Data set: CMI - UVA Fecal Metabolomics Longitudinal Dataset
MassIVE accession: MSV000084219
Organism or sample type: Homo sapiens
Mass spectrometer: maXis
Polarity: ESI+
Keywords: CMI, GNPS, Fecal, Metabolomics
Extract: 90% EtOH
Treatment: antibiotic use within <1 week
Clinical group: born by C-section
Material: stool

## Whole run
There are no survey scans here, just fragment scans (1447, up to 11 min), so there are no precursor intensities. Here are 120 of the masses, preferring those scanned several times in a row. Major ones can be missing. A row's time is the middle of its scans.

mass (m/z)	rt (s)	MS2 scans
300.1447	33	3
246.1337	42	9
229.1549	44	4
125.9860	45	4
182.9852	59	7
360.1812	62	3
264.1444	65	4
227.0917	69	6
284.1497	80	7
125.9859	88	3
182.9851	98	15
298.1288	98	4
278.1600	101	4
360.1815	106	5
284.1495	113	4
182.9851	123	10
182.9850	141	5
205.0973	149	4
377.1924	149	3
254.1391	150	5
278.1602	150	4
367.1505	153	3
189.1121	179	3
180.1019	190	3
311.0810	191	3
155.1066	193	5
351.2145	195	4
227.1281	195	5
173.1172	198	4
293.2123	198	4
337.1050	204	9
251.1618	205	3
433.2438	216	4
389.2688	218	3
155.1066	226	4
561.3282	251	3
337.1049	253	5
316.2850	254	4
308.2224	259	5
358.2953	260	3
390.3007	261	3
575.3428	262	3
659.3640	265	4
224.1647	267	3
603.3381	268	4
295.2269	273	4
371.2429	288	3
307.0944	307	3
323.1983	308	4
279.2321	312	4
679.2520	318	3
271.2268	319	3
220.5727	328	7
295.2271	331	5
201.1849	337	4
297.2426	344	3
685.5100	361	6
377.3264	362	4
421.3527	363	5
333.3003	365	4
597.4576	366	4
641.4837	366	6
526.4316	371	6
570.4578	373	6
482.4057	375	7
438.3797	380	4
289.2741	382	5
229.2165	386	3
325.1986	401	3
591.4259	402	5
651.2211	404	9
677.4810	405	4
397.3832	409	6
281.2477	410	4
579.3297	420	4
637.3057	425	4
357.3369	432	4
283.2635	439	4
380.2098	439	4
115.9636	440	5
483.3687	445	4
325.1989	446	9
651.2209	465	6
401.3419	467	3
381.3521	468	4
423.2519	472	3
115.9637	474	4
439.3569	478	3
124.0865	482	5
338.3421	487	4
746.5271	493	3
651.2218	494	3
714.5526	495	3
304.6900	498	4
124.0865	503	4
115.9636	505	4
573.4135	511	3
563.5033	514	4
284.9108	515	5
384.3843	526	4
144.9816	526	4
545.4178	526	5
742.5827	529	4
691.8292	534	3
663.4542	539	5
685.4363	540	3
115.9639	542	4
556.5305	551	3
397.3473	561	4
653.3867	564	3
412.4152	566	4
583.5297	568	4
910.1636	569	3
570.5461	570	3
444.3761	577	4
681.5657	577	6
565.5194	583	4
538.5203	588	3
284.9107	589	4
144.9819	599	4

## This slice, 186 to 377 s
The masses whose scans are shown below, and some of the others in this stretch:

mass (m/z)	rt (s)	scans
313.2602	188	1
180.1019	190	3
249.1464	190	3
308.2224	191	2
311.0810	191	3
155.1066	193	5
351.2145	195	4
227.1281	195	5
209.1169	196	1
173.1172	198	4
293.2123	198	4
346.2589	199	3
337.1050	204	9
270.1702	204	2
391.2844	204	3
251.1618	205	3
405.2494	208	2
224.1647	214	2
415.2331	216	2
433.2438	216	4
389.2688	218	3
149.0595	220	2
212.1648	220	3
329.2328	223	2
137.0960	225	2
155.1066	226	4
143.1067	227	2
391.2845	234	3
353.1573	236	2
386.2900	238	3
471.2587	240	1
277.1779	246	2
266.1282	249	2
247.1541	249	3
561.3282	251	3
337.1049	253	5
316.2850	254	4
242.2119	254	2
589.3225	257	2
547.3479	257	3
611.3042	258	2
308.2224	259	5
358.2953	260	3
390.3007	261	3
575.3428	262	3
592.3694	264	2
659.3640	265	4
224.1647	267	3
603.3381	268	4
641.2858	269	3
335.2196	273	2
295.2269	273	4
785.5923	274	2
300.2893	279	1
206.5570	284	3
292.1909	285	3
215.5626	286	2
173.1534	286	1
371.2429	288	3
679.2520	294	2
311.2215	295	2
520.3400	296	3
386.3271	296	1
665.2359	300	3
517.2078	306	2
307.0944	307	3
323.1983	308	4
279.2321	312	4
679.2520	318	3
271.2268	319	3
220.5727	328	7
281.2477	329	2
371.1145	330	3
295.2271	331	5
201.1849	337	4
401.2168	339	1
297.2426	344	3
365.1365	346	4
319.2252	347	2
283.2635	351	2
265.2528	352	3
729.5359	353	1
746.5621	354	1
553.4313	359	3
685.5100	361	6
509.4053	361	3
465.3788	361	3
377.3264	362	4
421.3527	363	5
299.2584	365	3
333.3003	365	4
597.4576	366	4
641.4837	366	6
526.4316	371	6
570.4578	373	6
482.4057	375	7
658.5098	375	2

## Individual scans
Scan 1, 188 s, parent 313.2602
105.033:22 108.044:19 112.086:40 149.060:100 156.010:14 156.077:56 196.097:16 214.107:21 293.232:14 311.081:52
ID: Small ions: 156.077 C6H10N3O2+, 112.086 C5H10N3+, 108.044 C6H6NO+. No confident formula. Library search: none.

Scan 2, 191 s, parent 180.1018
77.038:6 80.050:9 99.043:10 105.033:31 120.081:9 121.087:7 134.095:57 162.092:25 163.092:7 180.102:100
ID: Ion C10H14NO2+, likely [M+H]+ of C10H13NO2; structure open.
Peak assignments: 180.102 precursor; 162.092 C10H12NO+ (loss of H2O); 134.095 C9H12N+ (loss of CH2O2); 120.081 C8H10N+ (loss of C2H4O2); 105.033 C7H5O+ (loss of C3H9NO); 80.050 C5H6N+; 77.038 C6H5+

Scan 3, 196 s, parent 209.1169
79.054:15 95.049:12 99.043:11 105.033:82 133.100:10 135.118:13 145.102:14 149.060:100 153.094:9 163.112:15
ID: Ion C12H17O3+, likely [M+H]+ of C12H16O3; structure open.
Peak assignments: 163.112 C11H15O+ (loss of CH2O2); 149.060 C9H9O2+ (loss of C3H8O); 145.102 C11H13+ (loss of CH2O2 + H2O); 133.100 C10H13+ (loss of C2H4O3); 105.033 C7H5O+; 99.043 C5H7O2+; 95.049 C6H7O+; 79.054 C6H7+

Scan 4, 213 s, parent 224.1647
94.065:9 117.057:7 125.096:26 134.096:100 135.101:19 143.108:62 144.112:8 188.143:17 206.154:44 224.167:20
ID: Ion C13H22NO2+, likely [M+H]+ of C13H21NO2; structure open.
Peak assignments: 206.154 C13H20NO+ (loss of H2O); 188.143 C13H18N+ (loss of 2 H2O); 134.096 C9H12N+ (loss of C4H10O2); 125.096 C8H13O+ (loss of C5H9NO); 94.065 C6H8N+

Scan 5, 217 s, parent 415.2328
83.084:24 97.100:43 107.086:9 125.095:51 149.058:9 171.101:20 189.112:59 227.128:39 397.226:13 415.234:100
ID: Composition C21H35O8+; not identified further.
Peak assignments: 415.234 precursor; 227.128 C12H19O4+; 189.112 C9H17O4+; 171.101 C9H15O3+; 125.095 C8H13O+; 107.086 C8H11+; 97.100 C7H13+

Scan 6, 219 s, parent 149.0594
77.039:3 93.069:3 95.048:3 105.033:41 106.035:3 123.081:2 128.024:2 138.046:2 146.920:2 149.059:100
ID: Composition C9H9O2+; not identified further.
Peak assignments: 149.059 precursor; 105.033 C7H5O+ (loss of C2H4O); 95.048 C6H7O+ (loss of C3H2O); 93.069 C7H9+ (loss of C2O2); 77.039 C6H5+ (loss of C3H4O2)
Ranked candidates: 0.12 Cinnamic acid, O=C(O)C=Cc1ccccc1 as [M+H]+; 0.08 Vinyl benzoate, C=COC(=O)c1ccccc1 as [M+H]+; 0.05 2-Hydroxyethyl benzoate, O=C(OCCO)c1ccccc1 as [M+H-H2O]+; 0.03 2-phenyl-1,3-dioxolan-2-ol, OC1(c2ccccc2)OCCO1 as [M+H-H2O]+; 0.72 other

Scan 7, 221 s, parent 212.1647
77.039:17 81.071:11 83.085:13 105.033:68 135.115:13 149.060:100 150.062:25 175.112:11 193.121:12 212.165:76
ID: Best ion formula, uncertain: C12H22NO2+. The call may need more than this one scan.

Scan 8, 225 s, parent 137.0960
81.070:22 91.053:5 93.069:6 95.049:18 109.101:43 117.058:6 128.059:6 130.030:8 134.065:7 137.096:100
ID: Composition C9H13O+; not identified further.
Peak assignments: 137.096 precursor; 109.101 C8H13+ (loss of CO); 95.049 C6H7O+ (loss of C3H6); 93.069 C7H9+ (loss of C2H4O); 81.070 C6H9+ (loss of C3H4O)

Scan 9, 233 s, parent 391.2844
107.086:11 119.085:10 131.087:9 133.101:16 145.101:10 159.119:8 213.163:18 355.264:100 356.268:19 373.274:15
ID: Ion C24H39O4+, likely [M+H-H2O]+ of C24H40O5; structure open. Likely class: Steroids and steroid derivatives.
Peak assignments: 373.274 C24H37O3+ (loss of H2O); 355.264 C24H35O2+ (loss of 2 H2O); 213.163 C16H21+; 145.101 C11H13+; 133.101 C10H13+; 119.085 C9H11+; 107.086 C8H11+
Ranked candidates: 0.16 3alpha,12alpha-Dihydroxy-5beta-chol-8-en-24-oic Acid, CC(CCC(=O)O)C1CCC2C3=C(CC(O)C21C)C1(C)CCC(O)CC1CC3 as [M+H]+; 0.10 cholic acid, CC(CCC(=O)O)C1CCC2C3C(O)CC4CC(O)CCC4(C)C3CC(O)C12C as [M+H-H2O]+; 0.03 avicholic acid, CC(CCC(=O)O)C1C(O)CC2C3C(O)CC4CC(O)CCC4(C)C3CCC21C as [M+H-H2O]+; 0.71 other

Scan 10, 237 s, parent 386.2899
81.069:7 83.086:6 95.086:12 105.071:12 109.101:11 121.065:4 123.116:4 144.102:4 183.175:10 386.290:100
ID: Composition C21H40NO5+; not identified further.
Peak assignments: 386.290 precursor; 183.175 C12H23O+; 144.102 C7H14NO2+; 123.116 C9H15+; 121.065 C8H9O+; 109.101 C8H13+; 105.071 C8H9+; 95.086 C7H11+; 83.086 C6H11+; 81.069 C6H9+

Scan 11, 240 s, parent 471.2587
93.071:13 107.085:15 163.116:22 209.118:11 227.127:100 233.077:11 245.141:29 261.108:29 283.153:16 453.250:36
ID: Composition C24H39O9+; not identified further.
Peak assignments: 283.153 C15H23O5+; 227.127 C12H19O4+; 107.085 C8H11+; 93.071 C7H9+

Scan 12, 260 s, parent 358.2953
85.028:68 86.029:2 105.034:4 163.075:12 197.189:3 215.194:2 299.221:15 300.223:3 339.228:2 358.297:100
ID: [M+H]+ of CAR 13:0, C20H39NO4 (rule-based lipid annotation).
Peak assignments: 358.297 precursor; 299.221 C17H31O4+ (loss of C3H9N); 197.189 C13H25O+; 163.075 C10H11O2+; 105.034 C7H5O+; 85.028 C4H5O2+

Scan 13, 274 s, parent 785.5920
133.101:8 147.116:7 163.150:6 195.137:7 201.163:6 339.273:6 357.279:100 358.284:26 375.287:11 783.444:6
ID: Composition C48H81O8+; not identified further.
Peak assignments: 357.279 C24H37O2+; 201.163 C15H21+; 195.137 C12H19O2+; 133.101 C10H13+

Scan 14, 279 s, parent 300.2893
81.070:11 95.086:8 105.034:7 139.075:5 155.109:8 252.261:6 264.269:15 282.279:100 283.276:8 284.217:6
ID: Best ion formula, uncertain: C18H38NO2+.
Peak assignments: 282.279 C18H36NO+ (loss of H2O); 264.269 C18H34N+ (loss of 2 H2O); 95.086 C7H11+; 81.070 C6H9+

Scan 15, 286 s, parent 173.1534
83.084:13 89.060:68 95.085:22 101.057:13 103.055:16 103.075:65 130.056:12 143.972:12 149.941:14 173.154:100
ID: Ion C10H21O2+, likely [M+H]+ of C10H20O2; structure open.
Peak assignments: 173.154 precursor; 103.075 C5H11O2+ (loss of C5H10); 95.085 C7H11+
Ranked candidates for C10H20O2 [M+H]+: 0.39 Capric acid, CCCCCCCCCC(=O)O; 0.22 Methyl nonanoate, CCCCCCCCC(=O)OC; 0.39 other

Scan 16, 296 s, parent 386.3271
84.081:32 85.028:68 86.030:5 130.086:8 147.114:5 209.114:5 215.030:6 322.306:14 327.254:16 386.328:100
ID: [M+H]+ of CAR 15:0, C22H43NO4 (rule-based lipid annotation). The spectrum gives chain length, not branching or attachment site.
Peak assignments: 386.328 precursor; 130.086 C6H12NO2+; 85.028 C4H5O2+; 84.081 C5H10N+

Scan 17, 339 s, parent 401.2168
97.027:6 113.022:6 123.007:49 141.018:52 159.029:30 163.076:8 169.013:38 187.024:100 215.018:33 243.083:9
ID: Ion C20H33O8+, likely [M+H]+ of C20H32O8; structure open. Likely class: Carboxylic acids and derivatives.
Peak assignments: 215.018 C8H7O7+; 187.024 C7H7O6+; 169.013 C7H5O5+; 159.029 C6H7O5+; 141.018 C6H5O4+; 113.022 C5H5O3+; 97.027 C5H5O2+

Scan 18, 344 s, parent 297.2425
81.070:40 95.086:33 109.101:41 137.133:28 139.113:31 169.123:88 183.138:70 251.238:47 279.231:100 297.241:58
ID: Composition C18H33O3+; not identified further.
Peak assignments: 297.241 precursor; 279.231 C18H31O2+ (loss of H2O); 183.138 C11H19O2+; 137.133 C10H17+; 109.101 C8H13+; 95.086 C7H11+; 81.070 C6H9+

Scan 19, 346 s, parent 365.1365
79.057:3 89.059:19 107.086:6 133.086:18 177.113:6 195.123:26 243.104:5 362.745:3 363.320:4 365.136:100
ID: Best ion formula, uncertain: C20H22NaO5+. Another ion of the same compound would help confirm this.

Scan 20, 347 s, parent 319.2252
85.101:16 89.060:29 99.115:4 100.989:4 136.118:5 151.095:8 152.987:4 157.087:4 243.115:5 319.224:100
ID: Composition C18H32NaO3+; not identified further. Another ion of the same compound would help confirm this.

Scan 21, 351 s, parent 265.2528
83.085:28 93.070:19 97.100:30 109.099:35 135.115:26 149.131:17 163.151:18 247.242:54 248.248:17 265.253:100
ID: Composition C18H33O+; not identified further. This scan alone may not settle the call.

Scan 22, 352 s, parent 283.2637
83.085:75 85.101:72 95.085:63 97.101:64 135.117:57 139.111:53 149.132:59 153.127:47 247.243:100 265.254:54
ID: Composition C18H35O2+; not identified further.
Peak assignments: 153.127 C10H17O+; 149.132 C11H17+; 139.111 C9H15O+; 135.117 C10H15+; 97.101 C7H13+; 95.085 C7H11+; 85.101 C6H13+; 83.085 C6H11+

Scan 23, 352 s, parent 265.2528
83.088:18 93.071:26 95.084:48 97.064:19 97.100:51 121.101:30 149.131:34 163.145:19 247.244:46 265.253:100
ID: Composition C18H33O+; not identified further. This scan alone may not settle the call.

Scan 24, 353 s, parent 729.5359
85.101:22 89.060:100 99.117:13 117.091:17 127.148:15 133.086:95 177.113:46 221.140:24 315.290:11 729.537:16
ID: [M+H]+ of C37H76O13; a weak lead is CCCCCCCCCCCCCOCCOCCOCCOCCOCCOCCOCCOCCOCCOCCOCCOCCO or something close to it. Likely class: Organooxygen compounds.
Peak assignments: 729.537 precursor; 133.086 C6H13O3+; 127.148 C9H19+; 117.091 C6H13O2+; 99.117 C7H15+; 89.060 C4H9O2+; 85.101 C6H13+
Ranked candidates for C37H76O13 [M+H]+: 0.36 CCCCCCCCCCCCCOCCOCCOCCOCCOCCOCCOCCOCCOCCOCCOCCOCCO; 0.06 CC(C)CCCCCCCCCCOCCOCCOCCOCCOCCOCCOCCOCCOCCOCCOCCOCCO; 0.05 CCCCCCC(CCCCC)COCCOCCOCCOCCOCCOCCOCCOCCOCCOCCOCCOCCO; 0.04 CCCCCCCC(CCCCC)OCCOCCOCCOCCOCCOCCOCCOCCOCCOCCOCCOCCO; 0.49 other

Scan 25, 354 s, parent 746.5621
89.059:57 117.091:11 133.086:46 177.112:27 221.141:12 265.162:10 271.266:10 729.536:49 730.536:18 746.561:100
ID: Elutes with scan 24, and the two masses fit one molecule, C37H76O13, as [M+H]+ there and [M+NH4]+ here. So this ion is probably C37H80NO13+.
Peak assignments: 746.561 precursor; 729.536 C37H77O13+ (loss of NH3); 221.141 C13H19NO2+•; 177.112 C8H17O4+; 133.086 C6H13O3+; 117.091 C6H13O2+; 89.059 C4H9O2+

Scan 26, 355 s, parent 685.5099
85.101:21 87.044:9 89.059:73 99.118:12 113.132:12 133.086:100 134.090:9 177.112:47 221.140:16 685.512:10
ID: [M+H]+ of C35H72O12; a weak lead is CCCCCCCCCCCCCOCCOCCOCCOCCOCCOCCOCCOCCOCCOCCOCCO or something close to it. Likely class: Organooxygen compounds.
Peak assignments: 685.512 precursor; 177.112 C8H17O4+; 133.086 C6H13O3+; 113.132 C8H17+; 99.118 C7H15+; 89.059 C4H9O2+; 87.044 C4H7O2+; 85.101 C6H13+
Ranked candidates for C35H72O12 [M+H]+: 0.37 CCCCCCCCCCCCCOCCOCCOCCOCCOCCOCCOCCOCCOCCOCCOCCO; 0.04 CC(C)CCCCCCCCCCOCCOCCOCCOCCOCCOCCOCCOCCOCCOCCOCCO; 0.59 other

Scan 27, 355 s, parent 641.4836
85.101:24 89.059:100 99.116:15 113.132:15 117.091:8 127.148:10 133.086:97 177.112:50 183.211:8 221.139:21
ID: [M+H]+ of C33H68O11; a weak lead is C13-Alcohol-10-ethoxylate, CCCCCCCCCCCCCOCCOCCOCCOCCOCCOCCOCCOCCOCCOCCO or something close to it. Likely class: Organooxygen compounds.
Peak assignments: 221.139 C10H21O5+; 183.211 C13H27+; 177.112 C8H17O4+; 133.086 C6H13O3+; 127.148 C9H19+; 117.091 C6H13O2+; 113.132 C8H17+; 99.116 C7H15+; 89.059 C4H9O2+; 85.101 C6H13+
Ranked candidates for C33H68O11 [M+H]+: 0.34 C13-Alcohol-10-ethoxylate, CCCCCCCCCCCCCOCCOCCOCCOCCOCCOCCOCCOCCOCCOCCO; 0.03 CC(C)CCCCCCCCCCOCCOCCOCCOCCOCCOCCOCCOCCOCCOCCO; 0.63 other

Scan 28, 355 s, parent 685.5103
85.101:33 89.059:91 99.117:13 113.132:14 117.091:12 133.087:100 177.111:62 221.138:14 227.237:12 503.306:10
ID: Ion C35H73O12+, likely [M+H]+ of C35H72O12; structure open. Likely class: Organooxygen compounds.
Peak assignments: 503.306 C22H47O12+; 227.237 C15H31O+; 221.138 C10H21O5+; 177.111 C8H17O4+; 133.087 C6H13O3+; 117.091 C6H13O2+; 113.132 C8H17+; 99.117 C7H15+; 89.059 C4H9O2+; 85.101 C6H13+
Ranked candidates for C35H72O12 [M+H]+: 0.42 CCCCCCCCCCCCCOCCOCCOCCOCCOCCOCCOCCOCCOCCOCCOCCO; 0.05 CC(C)CCCCCCCCCCOCCOCCOCCOCCOCCOCCOCCOCCOCCOCCOCCO; 0.53 other

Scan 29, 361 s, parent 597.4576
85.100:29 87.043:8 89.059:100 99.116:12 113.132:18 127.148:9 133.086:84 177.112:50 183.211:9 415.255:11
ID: Ion C31H65O10+, likely [M+H]+ of C31H64O10; structure open. Likely class: Organooxygen compounds.
Peak assignments: 183.211 C13H27+; 177.112 C8H17O4+; 133.086 C6H13O3+; 127.148 C9H19+; 113.132 C8H17+; 99.116 C7H15+; 89.059 C4H9O2+; 87.043 C4H7O2+; 85.100 C6H13+
Ranked candidates for C31H64O10 [M+H]+: 0.35 CCCCCCCCCCCCCOCCOCCOCCOCCOCCOCCOCCOCCOCCO; 0.04 CCCCCCCCCCC(C)COCCOCCOCCOCCOCCOCCOCCOCCOCCO; 0.04 CC(C)CCCCCCCCCCOCCOCCOCCOCCOCCOCCOCCOCCOCCO; 0.03 CCCCCCCC(CCCCC)OCCOCCOCCOCCOCCOCCOCCOCCOCCO; 0.54 other

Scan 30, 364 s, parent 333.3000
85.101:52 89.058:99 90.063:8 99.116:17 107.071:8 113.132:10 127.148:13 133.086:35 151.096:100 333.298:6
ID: [M+H]+ of C19H40O4; a weak lead is 2-[2-(2-tridecoxyethoxy)ethoxy]ethanol, CCCCCCCCCCCCCOCCOCCOCCO or something close to it. Likely class: Organooxygen compounds.
Peak assignments: 333.298 precursor; 151.096 C6H15O4+; 127.148 C9H19+; 113.132 C8H17+; 107.071 C4H11O3+; 99.116 C7H15+; 85.101 C6H13+

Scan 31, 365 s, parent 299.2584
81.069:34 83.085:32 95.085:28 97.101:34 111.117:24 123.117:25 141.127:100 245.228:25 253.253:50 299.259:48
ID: Ion C18H35O3+, likely [M+H]+ of C18H34O3; structure open. Likely class: Fatty Acyls.
Peak assignments: 299.259 precursor; 253.253 C17H33O+ (loss of CH2O2); 141.127 C9H17O+; 123.117 C9H15+; 111.117 C8H15+; 97.101 C7H13+; 95.085 C7H11+; 83.085 C6H11+; 81.069 C6H9+
Ranked candidates for C18H34O3 [M+H]+: 0.26 10-Oxooctadecanoic acid, CCCCCCCCC(=O)CCCCCCCCC(=O)O; 0.05 FA 18:1+1O, CCCCCCCCC1OC1CCCCCCCC(=O)O; 0.69 other

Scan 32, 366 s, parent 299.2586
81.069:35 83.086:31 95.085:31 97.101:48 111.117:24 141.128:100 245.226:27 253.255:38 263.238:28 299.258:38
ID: Ion C18H35O3+, likely [M+H]+ of C18H34O3; structure open. Likely class: Fatty Acyls.
Peak assignments: 299.258 precursor; 245.226 C18H29+ (loss of 3 H2O); 141.128 C9H17O+; 111.117 C8H15+; 97.101 C7H13+; 95.085 C7H11+; 83.086 C6H11+; 81.069 C6H9+
Ranked candidates for C18H34O3 [M+H]+: 0.26 10-Oxooctadecanoic acid, CCCCCCCCC(=O)CCCCCCCCC(=O)O; 0.05 FA 18:1+1O, CCCCCCCCC1OC1CCCCCCCC(=O)O; 0.69 other

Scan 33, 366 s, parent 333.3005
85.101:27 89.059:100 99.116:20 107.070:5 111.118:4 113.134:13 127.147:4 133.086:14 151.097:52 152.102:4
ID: [M+H]+ of C19H40O4; a weak lead is 2-[2-(2-tridecoxyethoxy)ethoxy]ethanol, CCCCCCCCCCCCCOCCOCCOCCO or something close to it. Likely class: Organooxygen compounds.
Peak assignments: 151.097 C6H15O4+; 127.147 C9H19+; 107.070 C4H11O3+; 99.116 C7H15+; 85.101 C6H13+

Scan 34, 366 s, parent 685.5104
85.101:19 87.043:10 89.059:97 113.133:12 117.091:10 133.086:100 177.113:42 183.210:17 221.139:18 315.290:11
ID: [M+H]+ of C35H72O12; a weak lead is CCCCCCCCCCCCCOCCOCCOCCOCCOCCOCCOCCOCCOCCOCCOCCO or something close to it. Likely class: Organooxygen compounds.
Peak assignments: 315.290 C19H39O3+; 221.139 C10H21O5+; 183.210 C13H27+; 177.113 C8H17O4+; 133.086 C6H13O3+; 117.091 C6H13O2+; 113.133 C8H17+; 89.059 C4H9O2+; 87.043 C4H7O2+; 85.101 C6H13+
Ranked candidates for C35H72O12 [M+H]+: 0.37 CCCCCCCCCCCCCOCCOCCOCCOCCOCCOCCOCCOCCOCCOCCOCCO; 0.04 CC(C)CCCCCCCCCCOCCOCCOCCOCCOCCOCCOCCOCCOCCOCCOCCO; 0.59 other

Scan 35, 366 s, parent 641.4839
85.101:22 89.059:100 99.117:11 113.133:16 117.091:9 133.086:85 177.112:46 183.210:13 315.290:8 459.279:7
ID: [M+H]+ of C33H68O11; a weak lead is C13-Alcohol-10-ethoxylate, CCCCCCCCCCCCCOCCOCCOCCOCCOCCOCCOCCOCCOCCOCCO or something close to it. Likely class: Organooxygen compounds.
Peak assignments: 459.279 C20H43O11+; 315.290 C19H39O3+; 183.210 C13H27+; 177.112 C8H17O4+; 133.086 C6H13O3+; 117.091 C6H13O2+; 113.133 C8H17+; 99.117 C7H15+; 89.059 C4H9O2+; 85.101 C6H13+
Ranked candidates for C33H68O11 [M+H]+: 0.34 C13-Alcohol-10-ethoxylate, CCCCCCCCCCCCCOCCOCCOCCOCCOCCOCCOCCOCCOCCOCCO; 0.03 CC(C)CCCCCCCCCCOCCOCCOCCOCCOCCOCCOCCOCCOCCOCCO; 0.63 other

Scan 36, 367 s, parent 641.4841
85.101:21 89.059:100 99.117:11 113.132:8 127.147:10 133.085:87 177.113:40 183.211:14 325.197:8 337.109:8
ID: [M+H]+ of C33H68O11; a weak lead is C13-Alcohol-10-ethoxylate, CCCCCCCCCCCCCOCCOCCOCCOCCOCCOCCOCCOCCOCCOCCO or something close to it. Likely class: Organooxygen compounds.
Peak assignments: 183.211 C13H27+; 177.113 C8H17O4+; 133.085 C6H13O3+; 113.132 C8H17+; 99.117 C7H15+; 89.059 C4H9O2+; 85.101 C6H13+
Ranked candidates for C33H68O11 [M+H]+: 0.34 C13-Alcohol-10-ethoxylate, CCCCCCCCCCCCCOCCOCCOCCOCCOCCOCCOCCOCCOCCOCCO; 0.03 CC(C)CCCCCCCCCCOCCOCCOCCOCCOCCOCCOCCOCCOCCOCCO; 0.63 other

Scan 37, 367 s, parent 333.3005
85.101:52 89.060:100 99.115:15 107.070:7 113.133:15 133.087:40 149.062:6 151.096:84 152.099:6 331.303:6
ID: [M+H]+ of C19H40O4; a weak lead is 2-[2-(2-tridecoxyethoxy)ethoxy]ethanol, CCCCCCCCCCCCCOCCOCCOCCO or something close to it. Likely class: Organooxygen compounds.
Peak assignments: 151.096 C6H15O4+; 113.133 C8H17+; 107.070 C4H11O3+; 85.101 C6H13+

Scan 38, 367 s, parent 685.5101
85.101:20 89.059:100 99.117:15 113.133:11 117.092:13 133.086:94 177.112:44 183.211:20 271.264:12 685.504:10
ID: [M+H]+ of C35H72O12; a weak lead is CCCCCCCCCCCCCOCCOCCOCCOCCOCCOCCOCCOCCOCCOCCOCCO or something close to it. Likely class: Organooxygen compounds.
Peak assignments: 685.504 precursor; 183.211 C13H27+; 177.112 C8H17O4+; 133.086 C6H13O3+; 117.092 C6H13O2+; 113.133 C8H17+; 99.117 C7H15+; 89.059 C4H9O2+; 85.101 C6H13+
Ranked candidates for C35H72O12 [M+H]+: 0.37 CCCCCCCCCCCCCOCCOCCOCCOCCOCCOCCOCCOCCOCCOCCOCCO; 0.04 CC(C)CCCCCCCCCCOCCOCCOCCOCCOCCOCCOCCOCCOCCOCCOCCO; 0.59 other

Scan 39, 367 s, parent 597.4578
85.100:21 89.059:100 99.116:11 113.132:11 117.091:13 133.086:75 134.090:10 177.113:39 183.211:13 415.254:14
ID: Ion C31H65O10+, likely [M+H]+ of C31H64O10; structure open. Likely class: Organooxygen compounds.
Peak assignments: 415.254 C18H39O10+; 183.211 C13H27+; 133.086 C6H13O3+; 117.091 C6H13O2+; 113.132 C8H17+; 99.116 C7H15+; 89.059 C4H9O2+; 85.100 C6H13+
Ranked candidates for C31H64O10 [M+H]+: 0.35 CCCCCCCCCCCCCOCCOCCOCCOCCOCCOCCOCCOCCOCCO; 0.04 CCCCCCCCCCC(C)COCCOCCOCCOCCOCCOCCOCCOCCOCCO; 0.04 CC(C)CCCCCCCCCCOCCOCCOCCOCCOCCOCCOCCOCCOCCO; 0.03 CCCCCCCC(CCCCC)OCCOCCOCCOCCOCCOCCOCCOCCOCCO; 0.54 other

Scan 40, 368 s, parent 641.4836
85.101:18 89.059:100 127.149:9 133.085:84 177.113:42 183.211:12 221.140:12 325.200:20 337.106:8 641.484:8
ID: [M+H]+ of C33H68O11; a weak lead is C13-Alcohol-10-ethoxylate, CCCCCCCCCCCCCOCCOCCOCCOCCOCCOCCOCCOCCOCCOCCO or something close to it. Likely class: Organooxygen compounds.
Peak assignments: 641.484 precursor; 325.200 C18H29O5+; 183.211 C13H27+; 177.113 C8H17O4+; 133.085 C6H13O3+; 89.059 C4H9O2+; 85.101 C6H13+
Ranked candidates for C33H68O11 [M+H]+: 0.34 C13-Alcohol-10-ethoxylate, CCCCCCCCCCCCCOCCOCCOCCOCCOCCOCCOCCOCCOCCOCCO; 0.03 CC(C)CCCCCCCCCCOCCOCCOCCOCCOCCOCCOCCOCCOCCOCCO; 0.63 other

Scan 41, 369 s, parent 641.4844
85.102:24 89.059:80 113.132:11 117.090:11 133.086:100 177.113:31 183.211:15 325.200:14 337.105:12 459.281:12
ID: [M+H]+ of C33H68O11; a weak lead is C13-Alcohol-10-ethoxylate, CCCCCCCCCCCCCOCCOCCOCCOCCOCCOCCOCCOCCOCCOCCO or something close to it. Likely class: Organooxygen compounds.
Peak assignments: 325.200 C18H29O5+; 183.211 C13H27+; 177.113 C8H17O4+; 133.086 C6H13O3+; 117.090 C6H13O2+; 113.132 C8H17+; 89.059 C4H9O2+; 85.102 C6H13+
Ranked candidates for C33H68O11 [M+H]+: 0.34 C13-Alcohol-10-ethoxylate, CCCCCCCCCCCCCOCCOCCOCCOCCOCCOCCOCCOCCOCCOCCO; 0.03 CC(C)CCCCCCCCCCOCCOCCOCCOCCOCCOCCOCCOCCOCCOCCO; 0.63 other

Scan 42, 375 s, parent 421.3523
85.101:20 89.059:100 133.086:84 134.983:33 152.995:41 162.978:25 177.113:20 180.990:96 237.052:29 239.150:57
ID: Ion C23H49O6+, likely [M+H]+ of C23H48O6; structure open. Likely class: Organooxygen compounds.
Peak assignments: 239.150 C10H23O6+; 85.101 C6H13+
Ranked candidates for C23H48O6 [M+H]+: 0.26 2-[2-[2-[2-(2-tridecoxyethoxy)ethoxy]ethoxy]ethoxy]ethanol, CCCCCCCCCCCCCOCCOCCOCCOCCOCCO; 0.74 other

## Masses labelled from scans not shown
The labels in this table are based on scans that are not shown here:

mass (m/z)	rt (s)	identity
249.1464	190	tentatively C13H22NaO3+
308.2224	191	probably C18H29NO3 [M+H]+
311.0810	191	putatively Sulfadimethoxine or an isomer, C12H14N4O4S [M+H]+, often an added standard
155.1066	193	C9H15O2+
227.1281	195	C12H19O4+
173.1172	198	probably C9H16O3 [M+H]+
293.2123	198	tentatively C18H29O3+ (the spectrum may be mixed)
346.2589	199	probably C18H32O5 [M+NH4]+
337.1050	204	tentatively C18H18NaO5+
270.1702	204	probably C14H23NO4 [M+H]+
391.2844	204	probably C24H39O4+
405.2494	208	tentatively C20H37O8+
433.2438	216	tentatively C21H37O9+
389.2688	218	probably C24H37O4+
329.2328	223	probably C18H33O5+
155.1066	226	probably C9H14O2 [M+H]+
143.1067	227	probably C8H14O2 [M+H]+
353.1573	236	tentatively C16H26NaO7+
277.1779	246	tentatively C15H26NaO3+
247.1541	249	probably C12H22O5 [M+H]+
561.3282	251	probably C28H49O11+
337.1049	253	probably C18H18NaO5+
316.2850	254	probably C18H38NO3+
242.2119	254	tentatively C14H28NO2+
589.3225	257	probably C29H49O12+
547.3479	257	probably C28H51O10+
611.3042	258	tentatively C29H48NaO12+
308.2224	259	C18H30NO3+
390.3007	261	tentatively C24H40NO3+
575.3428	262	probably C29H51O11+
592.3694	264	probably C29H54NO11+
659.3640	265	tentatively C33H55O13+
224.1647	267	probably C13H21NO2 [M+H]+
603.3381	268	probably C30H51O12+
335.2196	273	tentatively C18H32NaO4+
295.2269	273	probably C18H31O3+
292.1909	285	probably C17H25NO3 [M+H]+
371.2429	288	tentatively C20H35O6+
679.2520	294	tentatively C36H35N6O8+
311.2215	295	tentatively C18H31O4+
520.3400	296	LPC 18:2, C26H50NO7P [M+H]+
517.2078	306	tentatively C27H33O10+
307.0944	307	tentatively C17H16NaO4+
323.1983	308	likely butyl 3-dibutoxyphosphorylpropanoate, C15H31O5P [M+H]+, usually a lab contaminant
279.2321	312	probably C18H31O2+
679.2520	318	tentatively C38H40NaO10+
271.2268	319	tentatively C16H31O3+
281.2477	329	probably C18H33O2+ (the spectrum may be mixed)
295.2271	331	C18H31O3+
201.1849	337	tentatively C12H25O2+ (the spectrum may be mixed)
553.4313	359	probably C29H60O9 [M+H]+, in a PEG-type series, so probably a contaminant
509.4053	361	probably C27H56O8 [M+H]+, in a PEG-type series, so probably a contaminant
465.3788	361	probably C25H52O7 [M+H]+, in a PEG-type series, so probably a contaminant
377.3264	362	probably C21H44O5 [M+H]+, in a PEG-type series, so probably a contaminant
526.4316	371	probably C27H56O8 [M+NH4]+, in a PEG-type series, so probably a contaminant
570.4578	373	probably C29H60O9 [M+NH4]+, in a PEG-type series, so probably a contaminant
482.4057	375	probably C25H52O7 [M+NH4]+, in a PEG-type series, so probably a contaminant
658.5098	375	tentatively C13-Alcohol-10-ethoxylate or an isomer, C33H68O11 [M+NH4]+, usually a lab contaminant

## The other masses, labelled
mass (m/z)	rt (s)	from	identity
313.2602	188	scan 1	not assigned
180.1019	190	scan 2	probably C10H13NO2 [M+H]+
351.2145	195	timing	probably [M+Na]+ of the molecule that gives 346.2589 (C18H32O5)
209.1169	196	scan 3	probably C12H16O3 [M+H]+
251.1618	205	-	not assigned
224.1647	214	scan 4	probably C13H21NO2 [M+H]+
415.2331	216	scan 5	C21H35O8+
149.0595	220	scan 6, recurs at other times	C9H9O2+ (perhaps background, or a peak's tail)
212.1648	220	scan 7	tentatively C12H22NO2+
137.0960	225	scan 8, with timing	probably [M+H-H2O]+ of the molecule that gives 155.1066 (C9H14O2)
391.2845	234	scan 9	probably C24H40O5 [M+H-H2O]+
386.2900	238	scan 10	C21H40NO5+
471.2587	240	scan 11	C24H39O9+
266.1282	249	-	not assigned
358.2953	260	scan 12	CAR 13:0, C20H39NO4 [M+H]+
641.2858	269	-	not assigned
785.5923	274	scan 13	C48H81O8+
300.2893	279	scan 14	tentatively C18H38NO2+
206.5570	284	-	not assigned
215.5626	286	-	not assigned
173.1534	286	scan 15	probably C10H20O2 [M+H]+
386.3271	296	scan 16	CAR 15:0, C22H43NO4 [M+H]+
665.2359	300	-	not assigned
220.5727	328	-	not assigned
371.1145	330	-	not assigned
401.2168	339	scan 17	probably C20H32O8 [M+H]+
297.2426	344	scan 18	C18H33O3+
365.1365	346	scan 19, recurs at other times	tentatively C20H22NaO5+ (perhaps background, or a peak's tail)
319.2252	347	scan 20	probably C18H32NaO3+
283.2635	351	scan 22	C18H35O2+
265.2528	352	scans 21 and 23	probably C18H33O+
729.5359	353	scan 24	tentatively CCCCCCCCCCCCCOCCOCCOCCOCCOCCOCCOCCOCCOCCOCCOCCOCCO or an isomer, C37H76O13 [M+H]+, usually a lab contaminant
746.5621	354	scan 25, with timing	probably [M+NH4]+ of the molecule that gives 729.5359 (C37H76O13), usually a lab contaminant
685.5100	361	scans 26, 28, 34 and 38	tentatively CCCCCCCCCCCCCOCCOCCOCCOCCOCCOCCOCCOCCOCCOCCOCCO or an isomer, C35H72O12 [M+H]+, usually a lab contaminant
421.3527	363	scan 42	probably C23H48O6 [M+H]+, in a PEG-type series, so probably a contaminant
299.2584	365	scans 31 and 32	probably C18H34O3 [M+H]+
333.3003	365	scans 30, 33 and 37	tentatively 2-[2-(2-tridecoxyethoxy)ethoxy]ethanol or an isomer, C19H40O4 [M+H]+, usually a lab contaminant
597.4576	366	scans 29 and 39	probably C31H64O10 [M+H]+, in a PEG-type series, so probably a contaminant
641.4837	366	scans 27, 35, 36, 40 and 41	tentatively C13-Alcohol-10-ethoxylate or an isomer, C33H68O11 [M+H]+, usually a lab contaminant

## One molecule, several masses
- At 199 s, 2 masses probably come from one molecule, C18H32O5: 346.2589 [M+NH4]+ and 351.2145 [M+Na]+.
- At 226 s, 2 masses probably come from one molecule, C9H14O2: 155.1066 [M+H]+ and 137.0960 [M+H-H2O]+.
- At 353 s, 2 masses probably come from one molecule, tentatively CCCCCCCCCCCCCOCCOCCOCCOCCOCCOCCOCCOCCOCCOCCOCCOCCO or an isomer (C37H76O13), usually a lab contaminant: 729.5359 [M+H]+ and 746.5621 [M+NH4]+.